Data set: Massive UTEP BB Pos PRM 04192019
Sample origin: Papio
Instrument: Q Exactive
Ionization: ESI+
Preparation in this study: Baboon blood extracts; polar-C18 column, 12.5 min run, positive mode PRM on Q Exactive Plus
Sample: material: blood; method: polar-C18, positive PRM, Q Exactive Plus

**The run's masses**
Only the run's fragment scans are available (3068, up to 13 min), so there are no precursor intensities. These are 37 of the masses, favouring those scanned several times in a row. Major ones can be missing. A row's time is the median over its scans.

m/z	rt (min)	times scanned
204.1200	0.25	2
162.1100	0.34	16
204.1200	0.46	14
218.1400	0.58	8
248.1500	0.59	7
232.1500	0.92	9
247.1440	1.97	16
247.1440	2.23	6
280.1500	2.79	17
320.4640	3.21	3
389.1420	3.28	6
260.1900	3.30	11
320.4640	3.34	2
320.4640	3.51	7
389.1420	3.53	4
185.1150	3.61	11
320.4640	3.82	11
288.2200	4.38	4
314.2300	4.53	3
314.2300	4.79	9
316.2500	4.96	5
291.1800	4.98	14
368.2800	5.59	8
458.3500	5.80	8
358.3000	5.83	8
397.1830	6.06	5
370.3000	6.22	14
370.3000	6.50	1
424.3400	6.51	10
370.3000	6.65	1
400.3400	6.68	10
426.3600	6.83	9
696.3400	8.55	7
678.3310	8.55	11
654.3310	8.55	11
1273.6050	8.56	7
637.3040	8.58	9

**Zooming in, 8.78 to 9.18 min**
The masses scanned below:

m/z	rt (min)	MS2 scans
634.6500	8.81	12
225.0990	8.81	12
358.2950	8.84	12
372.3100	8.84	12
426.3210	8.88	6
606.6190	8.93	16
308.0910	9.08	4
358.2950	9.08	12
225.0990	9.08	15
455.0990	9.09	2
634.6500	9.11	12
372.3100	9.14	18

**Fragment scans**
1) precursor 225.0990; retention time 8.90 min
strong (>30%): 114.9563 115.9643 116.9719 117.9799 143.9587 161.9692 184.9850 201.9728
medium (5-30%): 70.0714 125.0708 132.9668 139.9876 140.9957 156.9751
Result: Reads as inorganic or metal-containing ion. A better scan would help confirm this.

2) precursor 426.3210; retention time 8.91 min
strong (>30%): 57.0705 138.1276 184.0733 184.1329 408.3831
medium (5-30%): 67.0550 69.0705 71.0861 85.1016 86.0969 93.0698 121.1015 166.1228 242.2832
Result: Small ions: 121.1015 C9H13+, 86.0969 C5H12N+, 85.1016 C6H13+, 71.0861 C5H11+, 69.0705 C5H9+, 67.0550 C5H7+, 57.0705 C4H9+. No formula scored well. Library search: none.

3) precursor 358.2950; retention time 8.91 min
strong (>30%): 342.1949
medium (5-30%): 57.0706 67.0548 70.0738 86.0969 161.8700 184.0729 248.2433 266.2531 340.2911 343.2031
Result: Ion formula C20H40NO4+; adduct and structure open. A better scan would help confirm this.

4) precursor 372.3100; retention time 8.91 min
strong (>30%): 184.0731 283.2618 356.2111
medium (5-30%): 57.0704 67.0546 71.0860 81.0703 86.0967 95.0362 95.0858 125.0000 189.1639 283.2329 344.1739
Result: Small ions: 95.0858 C7H11+, 86.0967 C5H12N+, 81.0703 C6H9+, 71.0860 C5H11+, 67.0546 C5H7+, 57.0704 C4H9+. No formula scored well. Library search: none.

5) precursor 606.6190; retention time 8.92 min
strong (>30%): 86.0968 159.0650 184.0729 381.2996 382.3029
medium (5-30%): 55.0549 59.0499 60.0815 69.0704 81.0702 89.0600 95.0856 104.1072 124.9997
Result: Small ions: 104.1072 C5H14NO+, 95.0856 C7H11+, 89.0600 C4H9O2+, 86.0968 C5H12N+, 81.0702 C6H9+, 69.0704 C5H9+, 60.0815 C3H10N+, 59.0499 C3H7O+, 55.0549 C4H7+. Commonly read as 89.0600 (polyethylene glycol unit), though other structures fit. No formula scored well. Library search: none.

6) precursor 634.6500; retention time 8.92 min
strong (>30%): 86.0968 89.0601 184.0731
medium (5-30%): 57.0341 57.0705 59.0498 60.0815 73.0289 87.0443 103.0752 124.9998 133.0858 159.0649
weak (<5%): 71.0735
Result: Small ions: 89.0601 C4H9O2+, 87.0443 C4H7O2+, 86.0968 C5H12N+, 73.0289 C3H5O2+, 60.0815 C3H10N+, 59.0498 C3H7O+, 57.0705 C4H9+, 57.0341 C3H5O+. Commonly read as 89.0601 (polyethylene glycol unit), though other structures fit. No formula scored well. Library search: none.

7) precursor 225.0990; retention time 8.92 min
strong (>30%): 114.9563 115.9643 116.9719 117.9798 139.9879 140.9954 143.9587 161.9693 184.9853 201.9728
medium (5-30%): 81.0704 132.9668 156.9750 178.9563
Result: Reads as inorganic or metal-containing ion. A better scan would help confirm this.

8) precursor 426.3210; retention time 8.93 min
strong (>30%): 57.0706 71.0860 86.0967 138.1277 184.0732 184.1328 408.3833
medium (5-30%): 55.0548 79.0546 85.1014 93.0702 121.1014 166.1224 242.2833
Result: Small ions: 121.1014 C9H13+, 93.0702 C7H9+, 86.0967 C5H12N+, 85.1014 C6H13+, 79.0546 C6H7+, 71.0860 C5H11+, 57.0706 C4H9+, 55.0548 C4H7+. No formula scored well. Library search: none.

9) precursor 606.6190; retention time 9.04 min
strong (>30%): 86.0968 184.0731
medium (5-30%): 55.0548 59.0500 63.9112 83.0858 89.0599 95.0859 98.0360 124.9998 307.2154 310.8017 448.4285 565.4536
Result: Small ions: 95.0859 C7H11+, 89.0599 C4H9O2+, 86.0968 C5H12N+, 83.0858 C6H11+, 59.0500 C3H7O+, 55.0548 C4H7+. No formula scored well. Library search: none.

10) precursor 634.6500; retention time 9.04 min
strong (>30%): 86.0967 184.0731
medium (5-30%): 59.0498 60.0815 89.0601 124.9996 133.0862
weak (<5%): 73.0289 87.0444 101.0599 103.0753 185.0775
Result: Small ions: 89.0601 C4H9O2+, 86.0967 C5H12N+, 60.0815 C3H10N+, 59.0498 C3H7O+. Commonly read as 89.0601 (polyethylene glycol unit), though other structures fit. No formula scored well. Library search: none.

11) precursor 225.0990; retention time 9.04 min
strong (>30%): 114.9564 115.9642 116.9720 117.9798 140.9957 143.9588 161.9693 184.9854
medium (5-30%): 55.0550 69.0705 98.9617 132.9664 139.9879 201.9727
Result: Reads as inorganic or metal-containing ion. A better scan would help confirm this.

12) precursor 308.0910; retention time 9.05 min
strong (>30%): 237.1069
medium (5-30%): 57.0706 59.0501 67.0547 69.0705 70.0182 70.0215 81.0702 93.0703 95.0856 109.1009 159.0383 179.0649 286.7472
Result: Ion formula probably C18H14NO4+. A better scan would help confirm this. Much of the strong signal is not assigned to this ion.

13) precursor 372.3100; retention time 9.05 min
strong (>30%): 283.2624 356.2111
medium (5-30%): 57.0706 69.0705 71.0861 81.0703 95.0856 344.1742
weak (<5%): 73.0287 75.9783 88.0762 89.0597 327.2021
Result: Ion formula probably C21H42NO4+. A better scan would help confirm this.
Peak assignments: 283.2624 = C18H35O2+ loss of C3H7NO2; 95.0856 = C7H11+; 88.0762 = C4H10NO+; 81.0703 = C6H9+; 73.0287 = C3H5O2+; 71.0861 = C5H11+; 69.0705 = C5H9+; 57.0706 = C4H9+

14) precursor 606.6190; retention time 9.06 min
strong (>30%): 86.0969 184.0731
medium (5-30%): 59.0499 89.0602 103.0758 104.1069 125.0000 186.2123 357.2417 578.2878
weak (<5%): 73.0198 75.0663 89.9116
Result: Small ions: 104.1069 C5H14NO+, 89.0602 C4H9O2+, 86.0969 C5H12N+, 59.0499 C3H7O+. No formula scored well. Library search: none.

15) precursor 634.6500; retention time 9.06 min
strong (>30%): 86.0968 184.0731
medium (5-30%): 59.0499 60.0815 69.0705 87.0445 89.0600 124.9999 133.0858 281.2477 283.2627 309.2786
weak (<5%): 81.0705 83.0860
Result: Small ions: 89.0600 C4H9O2+, 87.0445 C4H7O2+, 86.0968 C5H12N+, 69.0705 C5H9+, 60.0815 C3H10N+, 59.0499 C3H7O+. Commonly read as 89.0600 (polyethylene glycol unit), though other structures fit. No formula scored well. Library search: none.

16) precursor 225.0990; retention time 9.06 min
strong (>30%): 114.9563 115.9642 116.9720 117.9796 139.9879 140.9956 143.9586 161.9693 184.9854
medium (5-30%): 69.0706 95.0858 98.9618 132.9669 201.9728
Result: Reads as inorganic or metal-containing ion. A better scan would help confirm this.

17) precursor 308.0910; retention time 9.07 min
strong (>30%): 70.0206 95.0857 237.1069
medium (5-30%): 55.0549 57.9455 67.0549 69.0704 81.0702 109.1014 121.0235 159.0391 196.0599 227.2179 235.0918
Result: Ion formula probably C18H14NO4+. A better scan would help confirm this. Much of the strong signal is not assigned to this ion.

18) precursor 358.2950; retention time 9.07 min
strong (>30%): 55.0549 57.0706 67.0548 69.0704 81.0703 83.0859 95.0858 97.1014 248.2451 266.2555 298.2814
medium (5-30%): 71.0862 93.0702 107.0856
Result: Ion formula C20H40NO4+; adduct and structure open. A better scan would help confirm this.
Peak assignments: 107.0856 = C8H11+; 97.1014 = C7H13+; 95.0858 = C7H11+; 93.0702 = C7H9+; 83.0859 = C6H11+; 81.0703 = C6H9+; 71.0862 = C5H11+; 69.0704 = C5H9+; 67.0548 = C5H7+; 57.0706 = C4H9+; 55.0549 = C4H7+

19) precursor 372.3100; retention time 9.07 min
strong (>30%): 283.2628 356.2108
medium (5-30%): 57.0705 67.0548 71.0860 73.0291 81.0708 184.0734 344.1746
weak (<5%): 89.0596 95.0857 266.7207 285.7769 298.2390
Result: Ion formula probably C21H42NO4+.
Peak assignments: 298.2390 = C17H32NO3+ loss of C4H10O; 283.2628 = C18H35O2+ loss of C3H7NO2; 95.0857 = C7H11+; 81.0708 = C6H9+; 73.0291 = C3H5O2+; 71.0860 = C5H11+; 67.0548 = C5H7+; 57.0705 = C4H9+

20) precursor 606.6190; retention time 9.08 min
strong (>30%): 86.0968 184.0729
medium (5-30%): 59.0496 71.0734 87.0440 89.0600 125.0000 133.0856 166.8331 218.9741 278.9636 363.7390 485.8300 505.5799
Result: Small ions: 89.0600 C4H9O2+, 87.0440 C4H7O2+, 86.0968 C5H12N+, 59.0496 C3H7O+. Commonly read as 89.0600 (polyethylene glycol unit), though other structures fit. No formula scored well. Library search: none.

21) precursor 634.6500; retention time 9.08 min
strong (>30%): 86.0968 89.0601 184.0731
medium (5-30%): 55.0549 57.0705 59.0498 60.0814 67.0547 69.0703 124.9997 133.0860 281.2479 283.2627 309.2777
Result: Small ions: 89.0601 C4H9O2+, 86.0968 C5H12N+, 69.0703 C5H9+, 67.0547 C5H7+, 60.0814 C3H10N+, 59.0498 C3H7O+, 57.0705 C4H9+, 55.0549 C4H7+. Commonly read as 89.0601 (polyethylene glycol unit), though other structures fit. No formula scored well. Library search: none.

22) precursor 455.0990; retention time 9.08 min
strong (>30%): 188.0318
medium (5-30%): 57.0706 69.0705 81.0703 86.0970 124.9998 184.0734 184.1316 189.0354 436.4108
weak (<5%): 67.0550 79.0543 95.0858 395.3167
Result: Small ions: 86.0970 C5H12N+, 81.0703 C6H9+, 69.0705 C5H9+, 57.0706 C4H9+. No formula scored well. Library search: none.

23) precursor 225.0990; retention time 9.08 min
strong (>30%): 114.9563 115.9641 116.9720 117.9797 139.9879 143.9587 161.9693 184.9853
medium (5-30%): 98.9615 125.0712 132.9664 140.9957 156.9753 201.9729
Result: Reads as inorganic or metal-containing ion. A better scan would help confirm this.

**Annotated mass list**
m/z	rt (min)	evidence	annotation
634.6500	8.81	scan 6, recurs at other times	unknown (perhaps background, or a peak's tail)
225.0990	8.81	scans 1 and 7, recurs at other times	probably an inorganic or metal-containing ion (perhaps background, or a peak's tail)
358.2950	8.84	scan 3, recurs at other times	probably C20H40NO4+ (perhaps background, or a peak's tail)
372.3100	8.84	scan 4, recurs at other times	unknown (perhaps background, or a peak's tail)
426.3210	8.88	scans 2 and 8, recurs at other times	unknown (perhaps background, or a peak's tail)
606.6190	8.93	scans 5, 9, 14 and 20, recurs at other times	unknown (perhaps background, or a peak's tail)
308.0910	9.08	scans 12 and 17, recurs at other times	tentatively C18H14NO4+ (the spectrum may be mixed) (perhaps background, or a peak's tail)
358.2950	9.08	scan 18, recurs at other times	probably C20H40NO4+ (perhaps background, or a peak's tail)
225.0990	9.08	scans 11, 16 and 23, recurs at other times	probably an inorganic or metal-containing ion (perhaps background, or a peak's tail)
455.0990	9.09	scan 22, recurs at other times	unknown (perhaps background, or a peak's tail)
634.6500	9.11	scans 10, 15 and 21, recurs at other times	unknown (perhaps background, or a peak's tail)
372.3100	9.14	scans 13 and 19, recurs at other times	tentatively C21H42NO4+ (perhaps background, or a peak's tail)